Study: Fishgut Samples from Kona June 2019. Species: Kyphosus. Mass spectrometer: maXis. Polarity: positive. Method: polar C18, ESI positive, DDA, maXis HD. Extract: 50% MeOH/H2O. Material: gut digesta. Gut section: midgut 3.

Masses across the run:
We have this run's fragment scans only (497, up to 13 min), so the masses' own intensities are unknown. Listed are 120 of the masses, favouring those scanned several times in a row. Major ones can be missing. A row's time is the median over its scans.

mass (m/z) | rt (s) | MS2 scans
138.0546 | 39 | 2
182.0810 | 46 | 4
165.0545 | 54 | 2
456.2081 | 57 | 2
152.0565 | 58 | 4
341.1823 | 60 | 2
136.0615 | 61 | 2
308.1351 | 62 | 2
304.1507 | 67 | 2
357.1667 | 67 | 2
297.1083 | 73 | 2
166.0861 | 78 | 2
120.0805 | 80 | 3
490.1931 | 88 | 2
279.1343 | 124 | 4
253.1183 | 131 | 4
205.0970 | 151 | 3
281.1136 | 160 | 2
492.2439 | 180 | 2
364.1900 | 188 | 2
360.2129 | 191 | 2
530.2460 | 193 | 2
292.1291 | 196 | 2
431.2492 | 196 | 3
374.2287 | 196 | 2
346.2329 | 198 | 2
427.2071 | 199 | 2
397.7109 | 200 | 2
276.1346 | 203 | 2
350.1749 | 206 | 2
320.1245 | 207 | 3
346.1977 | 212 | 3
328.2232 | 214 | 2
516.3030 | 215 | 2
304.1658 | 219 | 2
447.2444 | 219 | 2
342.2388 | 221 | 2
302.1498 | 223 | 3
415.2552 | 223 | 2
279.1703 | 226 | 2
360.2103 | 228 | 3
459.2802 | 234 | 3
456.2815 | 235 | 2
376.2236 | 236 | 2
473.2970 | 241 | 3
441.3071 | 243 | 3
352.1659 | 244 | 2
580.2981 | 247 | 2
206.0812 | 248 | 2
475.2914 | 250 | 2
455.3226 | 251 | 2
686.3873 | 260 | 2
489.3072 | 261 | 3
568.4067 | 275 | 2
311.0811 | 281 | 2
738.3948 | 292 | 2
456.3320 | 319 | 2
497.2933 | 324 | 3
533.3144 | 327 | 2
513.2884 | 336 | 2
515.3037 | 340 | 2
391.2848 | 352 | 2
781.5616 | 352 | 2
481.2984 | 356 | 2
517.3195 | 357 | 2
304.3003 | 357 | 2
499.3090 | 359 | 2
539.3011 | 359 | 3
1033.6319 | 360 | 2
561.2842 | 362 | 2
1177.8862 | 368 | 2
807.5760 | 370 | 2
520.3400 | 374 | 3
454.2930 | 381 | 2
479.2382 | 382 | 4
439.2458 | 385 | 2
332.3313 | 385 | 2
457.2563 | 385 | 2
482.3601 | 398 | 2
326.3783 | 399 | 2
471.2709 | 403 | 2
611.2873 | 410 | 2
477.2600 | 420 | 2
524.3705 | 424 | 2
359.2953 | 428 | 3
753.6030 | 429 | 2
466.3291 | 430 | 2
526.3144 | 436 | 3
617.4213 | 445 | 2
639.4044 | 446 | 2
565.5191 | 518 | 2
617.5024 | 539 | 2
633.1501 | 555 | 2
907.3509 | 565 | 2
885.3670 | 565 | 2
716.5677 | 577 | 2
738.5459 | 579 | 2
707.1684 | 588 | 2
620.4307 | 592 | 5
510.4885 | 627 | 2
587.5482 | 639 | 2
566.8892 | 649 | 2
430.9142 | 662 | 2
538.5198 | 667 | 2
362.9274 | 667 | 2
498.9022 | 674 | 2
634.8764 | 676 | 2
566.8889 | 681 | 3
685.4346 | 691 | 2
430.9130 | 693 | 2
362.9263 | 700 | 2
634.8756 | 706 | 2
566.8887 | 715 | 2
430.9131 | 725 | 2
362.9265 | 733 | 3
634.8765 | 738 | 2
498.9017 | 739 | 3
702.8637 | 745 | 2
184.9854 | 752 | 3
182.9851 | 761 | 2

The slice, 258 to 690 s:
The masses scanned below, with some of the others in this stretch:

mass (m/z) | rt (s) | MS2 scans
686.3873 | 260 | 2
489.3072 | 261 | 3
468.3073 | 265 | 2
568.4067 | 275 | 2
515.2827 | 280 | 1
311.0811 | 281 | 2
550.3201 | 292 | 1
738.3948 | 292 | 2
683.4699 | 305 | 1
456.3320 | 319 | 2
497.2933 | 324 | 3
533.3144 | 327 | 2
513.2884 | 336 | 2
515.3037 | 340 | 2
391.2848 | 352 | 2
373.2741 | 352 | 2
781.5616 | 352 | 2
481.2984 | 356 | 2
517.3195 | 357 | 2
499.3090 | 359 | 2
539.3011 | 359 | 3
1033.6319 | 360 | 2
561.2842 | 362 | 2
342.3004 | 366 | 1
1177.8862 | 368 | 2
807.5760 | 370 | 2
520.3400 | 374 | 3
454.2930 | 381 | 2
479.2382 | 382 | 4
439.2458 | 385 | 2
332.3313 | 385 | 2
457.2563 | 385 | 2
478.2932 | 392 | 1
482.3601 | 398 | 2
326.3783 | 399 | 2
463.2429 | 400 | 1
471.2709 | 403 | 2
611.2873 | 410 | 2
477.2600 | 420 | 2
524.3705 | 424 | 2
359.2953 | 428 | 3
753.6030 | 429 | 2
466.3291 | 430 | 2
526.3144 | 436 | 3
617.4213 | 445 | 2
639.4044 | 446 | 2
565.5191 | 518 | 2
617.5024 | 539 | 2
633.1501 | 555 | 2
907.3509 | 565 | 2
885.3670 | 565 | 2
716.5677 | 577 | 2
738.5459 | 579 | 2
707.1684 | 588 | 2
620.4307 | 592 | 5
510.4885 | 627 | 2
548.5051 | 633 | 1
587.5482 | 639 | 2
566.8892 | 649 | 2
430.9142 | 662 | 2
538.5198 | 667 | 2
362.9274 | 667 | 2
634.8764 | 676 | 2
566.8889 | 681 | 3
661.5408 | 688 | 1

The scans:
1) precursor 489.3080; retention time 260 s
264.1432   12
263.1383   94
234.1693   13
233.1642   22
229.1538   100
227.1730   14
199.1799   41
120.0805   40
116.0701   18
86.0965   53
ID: C26H41N4O5+; most likely C26H40N4O5 as [M+H]+. No structure assigned.
Peak formulas, by exact mass: 263.1383 C14H19N2O3+; 234.1693 C11H24NO4+; 233.1642 C14H21N2O+; 229.1538 C11H21N2O3+; 199.1799 C11H23N2O+; 120.0805 C8H10N+; 116.0701 C5H10NO2+; 86.0965 C5H12N+

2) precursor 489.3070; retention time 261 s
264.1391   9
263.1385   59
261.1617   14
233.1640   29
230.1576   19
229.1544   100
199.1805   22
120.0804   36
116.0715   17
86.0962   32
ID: C26H41N4O5+; most likely C26H40N4O5 as [M+H]+. No structure assigned.
Peak formulas, by exact mass: 263.1385 C14H19N2O3+; 233.1640 C14H21N2O+; 229.1544 C11H21N2O3+; 199.1805 C11H23N2O+; 120.0804 C8H10N+; 86.0962 C5H12N+

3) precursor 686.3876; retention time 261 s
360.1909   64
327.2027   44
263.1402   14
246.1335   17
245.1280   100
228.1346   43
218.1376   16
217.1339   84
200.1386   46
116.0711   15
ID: C34H52N7O8+; most likely C34H51N7O8 as [M+H]+. No structure assigned. Likely class: Polypeptides.
Peak formulas, by exact mass: 360.1909 C19H26N3O4+; 327.2027 C15H27N4O4+; 245.1280 C14H17N2O2+; 228.1346 C10H18N3O3+; 217.1339 C13H17N2O+; 200.1386 C9H18N3O2+; 116.0711 C5H10NO2+

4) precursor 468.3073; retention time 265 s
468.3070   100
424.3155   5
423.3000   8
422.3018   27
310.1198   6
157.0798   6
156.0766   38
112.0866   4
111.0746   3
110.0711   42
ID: C24H42N3O6+; most likely C24H41N3O6 as [M+H]+. No structure assigned.
Peak formulas, by exact mass: 468.3070 C24H42N3O6+ precursor; 424.3155 C23H42N3O4+ (CO2 lost); 422.3018 C23H40N3O4+ (CH2O2 lost); 156.0766 C6H10N3O2+; 112.0866 C5H10N3+; 110.0711 C5H8N3+

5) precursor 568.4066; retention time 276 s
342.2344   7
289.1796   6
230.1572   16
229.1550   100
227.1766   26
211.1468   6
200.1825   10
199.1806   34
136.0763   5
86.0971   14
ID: C29H54N5O6+; most likely C29H53N5O6 as [M+H]+. No structure assigned.
Peak formulas, by exact mass: 342.2344 C12H32N5O6+; 289.1796 C18H25O3+; 229.1550 C11H21N2O3+; 211.1468 C16H19+; 199.1806 C11H23N2O+; 136.0763 C8H10NO+; 86.0971 C5H12N+

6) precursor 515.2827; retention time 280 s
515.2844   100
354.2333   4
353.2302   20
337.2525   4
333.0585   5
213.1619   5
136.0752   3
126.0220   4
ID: Ion formula probably C24H44NaO10+.
Peak formulas, by exact mass: 515.2844 C24H44NaO10+ precursor; 353.2302 C18H34NaO5+

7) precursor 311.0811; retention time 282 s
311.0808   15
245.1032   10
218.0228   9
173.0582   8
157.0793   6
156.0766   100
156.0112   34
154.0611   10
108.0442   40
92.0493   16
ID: Likely Sulfadimethoxine, COc1cc(NS(=O)(=O)c2ccc(N)cc2)nc(OC)n1 (C12H14N4O4S, [M+H]+). Likely class: Benzene and substituted derivatives.
Ranked candidates for C12H14N4O4S [M+H]+: Sulfadimethoxine, COc1cc(NS(=O)(=O)c2ccc(N)cc2)nc(OC)n1, p=0.79; sulphamoprine, COc1cc(OC)nc(NS(=O)(=O)c2ccc(N)cc2)n1, p=0.09; Sulfadoxine, COc1ncnc(NS(=O)(=O)c2ccc(N)cc2)c1OC, p=0.05; something else, p=0.07
Peak formulas, by exact mass: 311.0808 C12H15N4O4S+ precursor; 245.1032 C12H13N4O2+ (H2O2S lost); 218.0228 C6H8N3O4S+ from *S(=O)(=O)Nc1cc(OC)nc(OC)n1; 156.0766 C6H10N3O2+ from *Nc1cc(OC)nc(OC)n1; 156.0112 C6H6NO2S+ from *S(=O)(=O)c1ccc(N)cc1; 154.0611 C6H8N3O2+ from *Nc1cc(OC)nc(OC)n1; 108.0442 C6H6NO+; 92.0493 C6H6N+ from *c1ccc(N)cc1

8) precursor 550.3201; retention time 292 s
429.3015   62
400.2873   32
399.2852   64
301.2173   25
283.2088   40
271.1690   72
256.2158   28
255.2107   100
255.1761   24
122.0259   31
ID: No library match. No formula scored well.

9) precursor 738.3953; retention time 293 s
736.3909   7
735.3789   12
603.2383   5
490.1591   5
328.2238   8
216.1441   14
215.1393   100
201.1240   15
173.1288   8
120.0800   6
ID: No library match. No formula scored well. Low-mass fragments fit 173.1288 C8H17N2O2+, 120.0800 C8H10N+.

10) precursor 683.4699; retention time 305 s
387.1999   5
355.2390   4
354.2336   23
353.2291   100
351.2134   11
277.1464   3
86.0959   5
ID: Ion formula probably C36H68NaO10+.
Peak formulas, by exact mass: 387.1999 C19H31O8+; 353.2291 C18H34NaO5+; 351.2134 C18H32NaO5+

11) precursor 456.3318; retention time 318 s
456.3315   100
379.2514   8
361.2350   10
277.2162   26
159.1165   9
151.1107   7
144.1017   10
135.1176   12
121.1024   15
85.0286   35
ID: CAR 18:2;O2, C25H45NO6, [M+H]+; acylcarnitine by its class-specific fragments.
Peak formulas, by exact mass: 456.3315 C25H46NO6+ precursor; 277.2162 C18H29O2+; 159.1165 C12H15+; 151.1107 C10H15O+; 144.1017 C7H14NO2+; 85.0286 C4H5O2+

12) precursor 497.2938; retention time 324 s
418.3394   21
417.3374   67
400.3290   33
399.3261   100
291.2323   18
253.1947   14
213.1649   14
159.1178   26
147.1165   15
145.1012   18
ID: Level 2: CARP toxin | C27H48O8S | [M+H-2H2O]+ | CC(CCCC(CO)COS(=O)(=O)O)C1CCC2C3C(O)CC4CC(O)CCC4(C)C3CC(O)C12C. Class: Steroids and steroid derivatives.
Peak formulas, by exact mass: 399.3261 C27H43O2+ (H2O4S lost); 291.2323 C19H31O2+; 253.1947 C19H25+; 147.1165 C11H15+; 145.1012 C11H13+

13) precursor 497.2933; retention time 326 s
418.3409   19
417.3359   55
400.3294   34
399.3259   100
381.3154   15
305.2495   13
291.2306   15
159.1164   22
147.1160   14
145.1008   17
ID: [M+H-2H2O]+, C27H48O8S, CC(CCCC(CO)COS(=O)(=O)O)C1CCC2C3C(O)CC4CC(O)CCC4(C)C3CC(O)C12C, CARP toxin [level 2]. Compound class: Lipids and lipid-like molecules / Steroids and steroid derivatives.
Peak formulas, by exact mass: 417.3359 C27H45O3+ (SO3 lost); 399.3259 C27H43O2+ (H2O4S lost); 305.2495 C17H37O2S+; 291.2306 C19H31O2+; 159.1164 C12H15+; 147.1160 C11H15+; 145.1008 C11H13+

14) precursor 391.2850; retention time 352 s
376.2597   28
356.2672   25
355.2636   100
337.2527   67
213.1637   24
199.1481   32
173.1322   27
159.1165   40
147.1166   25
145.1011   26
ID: Ion formula C24H39O4+; adduct and structure open. Likely class: Steroids and steroid derivatives. May be an in-source fragment.
Peak formulas, by exact mass: 376.2597 C23H36O4+•; 355.2636 C24H35O2+ (2 H2O lost); 337.2527 C24H33O+ (3 H2O lost); 213.1637 C16H21+; 199.1481 C15H19+; 173.1322 C13H17+; 159.1165 C12H15+; 147.1166 C11H15+; 145.1011 C11H13+

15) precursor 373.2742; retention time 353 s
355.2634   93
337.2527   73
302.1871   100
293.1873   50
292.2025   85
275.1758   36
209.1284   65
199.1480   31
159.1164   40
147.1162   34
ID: Ion formula probably C24H37O3+. May be an in-source fragment.
Peak formulas, by exact mass: 355.2634 C24H35O2+ (H2O lost); 337.2527 C24H33O+ (2 H2O lost); 302.1871 C19H26O3+•; 292.2025 C18H28O3+•; 199.1480 C15H19+; 159.1164 C12H15+; 147.1162 C11H15+

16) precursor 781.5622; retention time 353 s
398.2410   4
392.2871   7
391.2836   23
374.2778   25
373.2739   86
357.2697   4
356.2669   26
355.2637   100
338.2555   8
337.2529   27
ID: Ion formula C48H77O8+; adduct and structure open. Likely class: Steroids and steroid derivatives.
Peak formulas, by exact mass: 391.2836 C24H39O4+; 373.2739 C24H37O3+; 355.2637 C24H35O2+; 337.2529 C24H33O+

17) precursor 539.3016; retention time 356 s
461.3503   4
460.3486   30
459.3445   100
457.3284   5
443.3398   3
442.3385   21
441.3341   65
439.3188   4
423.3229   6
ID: C27H48NaO7S+; most likely C27H48O7S as [M+Na]+. No structure assigned. Likely class: Steroids and steroid derivatives.
Peak formulas, by exact mass: 459.3445 C27H48NaO4+ (SO3 lost); 457.3284 C27H46NaO4+ (H2O3S lost); 441.3341 C27H46NaO3+ (H2O4S lost)

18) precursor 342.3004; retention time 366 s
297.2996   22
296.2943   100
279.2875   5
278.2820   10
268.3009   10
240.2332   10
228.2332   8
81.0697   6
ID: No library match. Candidate ion formulas, none certain: C20H40NO3+, score 0.68. If right, neutral C20H39NO3, [M+H]+. Assuming C20H40NO3+: fragments: 296.2943 C19H38NO+, 81.0697 C6H9+. Neutral losses: CH2O2 to 296.2943.

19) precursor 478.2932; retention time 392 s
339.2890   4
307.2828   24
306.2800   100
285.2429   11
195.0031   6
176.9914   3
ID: Ion formula C23H45NO7P+; adduct and structure open.

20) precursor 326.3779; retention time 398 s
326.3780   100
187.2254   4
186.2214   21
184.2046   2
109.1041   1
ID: [M]+ of C22H48N; probably Didecyl-dimethylammonium, CCCCCCCCCC[N+](C)(C)CCCCCCCCCC or a near isomer. Likely class: Organonitrogen compounds. A better scan would help confirm this.
Peak formulas, by exact mass: 326.3780 C22H48N+ precursor; 186.2214 C12H28N+

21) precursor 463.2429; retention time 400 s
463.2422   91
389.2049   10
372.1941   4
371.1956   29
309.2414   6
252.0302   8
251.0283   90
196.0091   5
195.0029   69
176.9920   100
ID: Tentatively the lipid LPG O-14:1 (C20H41O8P, [M+Na]+).
Peak formulas, by exact mass: 463.2422 C20H41NaO8P+ precursor; 389.2049 C17H35NaO6P+ (C3H6O2 lost); 371.1956 C17H33NaO5P+ (C3H8O3 lost); 309.2414 C19H33O3+; 251.0283 C6H13NaO7P+; 195.0029 C3H9NaO6P+; 176.9920 C3H7NaO5P+

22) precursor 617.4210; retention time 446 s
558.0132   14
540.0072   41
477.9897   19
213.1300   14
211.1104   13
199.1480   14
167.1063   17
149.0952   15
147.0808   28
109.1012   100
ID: C40H57O5+; most likely C40H56O5 as [M+H]+. No structure assigned. Likely class: Prenol lipids.
Ranked candidates for C40H56O5 [M+H]+: Fucoxanthinol, CC(C=C=C1C(C)(C)CC(O)CC1(C)O)=CC=CC(C)=CC=CC=C(C)C=CC=C(C)C(=O)CC12OC1(C)CC(O)CC2(C)C, p=0.44; Allenicmytiloxanthin, CC(C=C=C1C(C)(C)CC(O)CC1(C)O)=CC=CC(C)=CC=CC=C(C)C=CC=C(C)C(O)=CC(=O)C1(C)CC(O)CC1(C)C, p=0.05; CC(C=CC=C(C)C=CC12OC1(C)CC(O)CC2(C)C)=CC=CC=C(C)C=CC=C(C=C=C1C(C)(C)CC(O)CC1(C)O)CO, p=0.05; something else, p=0.46
Peak formulas, by exact mass: 211.1104 C15H15O+; 199.1480 C15H19+; 167.1063 C10H15O2+; 149.0952 C10H13O+; 147.0808 C10H11O+; 109.1012 C8H13+

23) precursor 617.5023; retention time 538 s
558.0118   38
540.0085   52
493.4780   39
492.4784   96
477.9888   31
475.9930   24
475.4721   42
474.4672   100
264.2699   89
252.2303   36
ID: Ion formula probably C34H70N2O5P+.

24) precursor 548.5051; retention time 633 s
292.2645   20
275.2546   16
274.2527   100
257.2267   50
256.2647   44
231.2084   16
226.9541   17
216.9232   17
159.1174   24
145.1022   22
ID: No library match. No formula scored well.

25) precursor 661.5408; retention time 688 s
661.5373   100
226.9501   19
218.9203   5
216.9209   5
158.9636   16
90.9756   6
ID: Reads as inorganic or metal-containing ion.

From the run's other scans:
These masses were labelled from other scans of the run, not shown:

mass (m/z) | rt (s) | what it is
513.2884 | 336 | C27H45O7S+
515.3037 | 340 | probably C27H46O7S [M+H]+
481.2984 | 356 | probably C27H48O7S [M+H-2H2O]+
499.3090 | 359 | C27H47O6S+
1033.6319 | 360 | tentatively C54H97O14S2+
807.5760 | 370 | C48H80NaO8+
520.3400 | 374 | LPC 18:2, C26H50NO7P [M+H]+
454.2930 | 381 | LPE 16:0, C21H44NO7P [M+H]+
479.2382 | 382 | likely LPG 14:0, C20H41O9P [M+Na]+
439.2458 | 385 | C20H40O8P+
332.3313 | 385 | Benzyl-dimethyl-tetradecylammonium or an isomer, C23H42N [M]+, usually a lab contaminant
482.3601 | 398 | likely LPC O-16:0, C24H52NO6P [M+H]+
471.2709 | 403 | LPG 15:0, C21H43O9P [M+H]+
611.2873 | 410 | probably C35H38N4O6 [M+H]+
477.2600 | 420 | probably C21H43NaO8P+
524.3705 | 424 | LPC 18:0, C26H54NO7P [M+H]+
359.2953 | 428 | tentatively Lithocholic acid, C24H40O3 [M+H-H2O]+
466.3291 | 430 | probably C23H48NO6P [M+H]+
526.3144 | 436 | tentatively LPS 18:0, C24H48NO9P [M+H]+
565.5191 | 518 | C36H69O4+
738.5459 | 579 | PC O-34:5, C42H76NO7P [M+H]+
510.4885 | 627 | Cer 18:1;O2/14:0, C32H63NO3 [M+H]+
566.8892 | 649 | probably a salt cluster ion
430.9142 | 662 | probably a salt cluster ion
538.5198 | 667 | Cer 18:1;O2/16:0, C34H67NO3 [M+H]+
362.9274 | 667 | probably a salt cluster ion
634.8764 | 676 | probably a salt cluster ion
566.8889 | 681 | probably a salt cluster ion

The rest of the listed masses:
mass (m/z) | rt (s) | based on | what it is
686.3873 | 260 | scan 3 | probably C34H51N7O8 [M+H]+
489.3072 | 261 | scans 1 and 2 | probably C26H40N4O5 [M+H]+
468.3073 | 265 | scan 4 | probably C24H41N3O6 [M+H]+
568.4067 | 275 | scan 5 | probably C29H53N5O6 [M+H]+
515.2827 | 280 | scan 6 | tentatively C24H44NaO10+
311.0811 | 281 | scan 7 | likely Sulfadimethoxine, C12H14N4O4S [M+H]+, often an added standard
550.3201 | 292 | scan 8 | unknown
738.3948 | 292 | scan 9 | unknown
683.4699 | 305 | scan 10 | tentatively C36H68NaO10+
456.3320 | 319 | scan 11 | CAR 18:2;O2, C25H45NO6 [M+H]+
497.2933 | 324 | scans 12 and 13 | putatively CARP toxin, C27H48O8S [M+H-2H2O]+
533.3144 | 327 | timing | probably [M+H]+ of the molecule that gives 497.2933 (putatively CARP toxin)
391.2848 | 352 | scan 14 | C24H39O4+
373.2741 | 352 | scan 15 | tentatively C24H37O3+
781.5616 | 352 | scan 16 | C48H77O8+
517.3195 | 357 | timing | probably [M+H]+ of the molecule that gives 539.3011 (C27H48O7S)
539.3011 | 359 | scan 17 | probably C27H48O7S [M+Na]+
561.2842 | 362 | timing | probably [M+2Na-H]+ of the molecule that gives 539.3011 (C27H48O7S)
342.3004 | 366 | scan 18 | unknown
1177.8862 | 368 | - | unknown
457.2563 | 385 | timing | probably [M+H]+ of the molecule that gives 479.2382 (likely LPG 14:0)
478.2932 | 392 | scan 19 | probably C23H45NO7P+
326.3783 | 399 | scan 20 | likely Didecyl-dimethylammonium or an isomer, C22H48N [M]+, usually a lab contaminant
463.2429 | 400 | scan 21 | tentatively LPG O-14:1, C20H41O8P [M+Na]+
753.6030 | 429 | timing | probably [2M+H]+ of the molecule that gives 359.2953 (tentatively Lithocholic acid)
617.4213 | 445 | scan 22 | probably C40H56O5 [M+H]+
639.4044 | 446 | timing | probably [M+Na]+ of the molecule that gives 617.4213 (C40H56O5)
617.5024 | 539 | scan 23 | tentatively C34H70N2O5P+
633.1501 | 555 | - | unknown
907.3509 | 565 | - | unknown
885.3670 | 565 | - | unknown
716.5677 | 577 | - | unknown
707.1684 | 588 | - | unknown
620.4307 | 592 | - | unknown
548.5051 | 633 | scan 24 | unknown
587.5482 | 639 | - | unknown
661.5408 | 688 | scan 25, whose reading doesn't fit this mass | unknown

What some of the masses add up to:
- At 324 s, 2 masses probably come from one molecule, putatively CARP toxin (C27H48O8S): 497.2933 [M+H-2H2O]+ and 533.3144 [M+H]+.
- At 359 s, 3 masses probably come from one molecule, C27H48O7S: 539.3011 [M+Na]+, 517.3195 [M+H]+ and 561.2842 [M+2Na-H]+.
- At 382 s, 2 masses probably come from one molecule, likely LPG 14:0 (C20H41O9P): 479.2382 [M+Na]+ and 457.2563 [M+H]+.
- At 428 s, 2 masses probably come from one molecule, tentatively Lithocholic acid (C24H40O3): 359.2953 [M+H-H2O]+ and 753.6030 [2M+H]+.
- At 445 s, 2 masses probably come from one molecule, C40H56O5: 617.4213 [M+H]+ and 639.4044 [M+Na]+.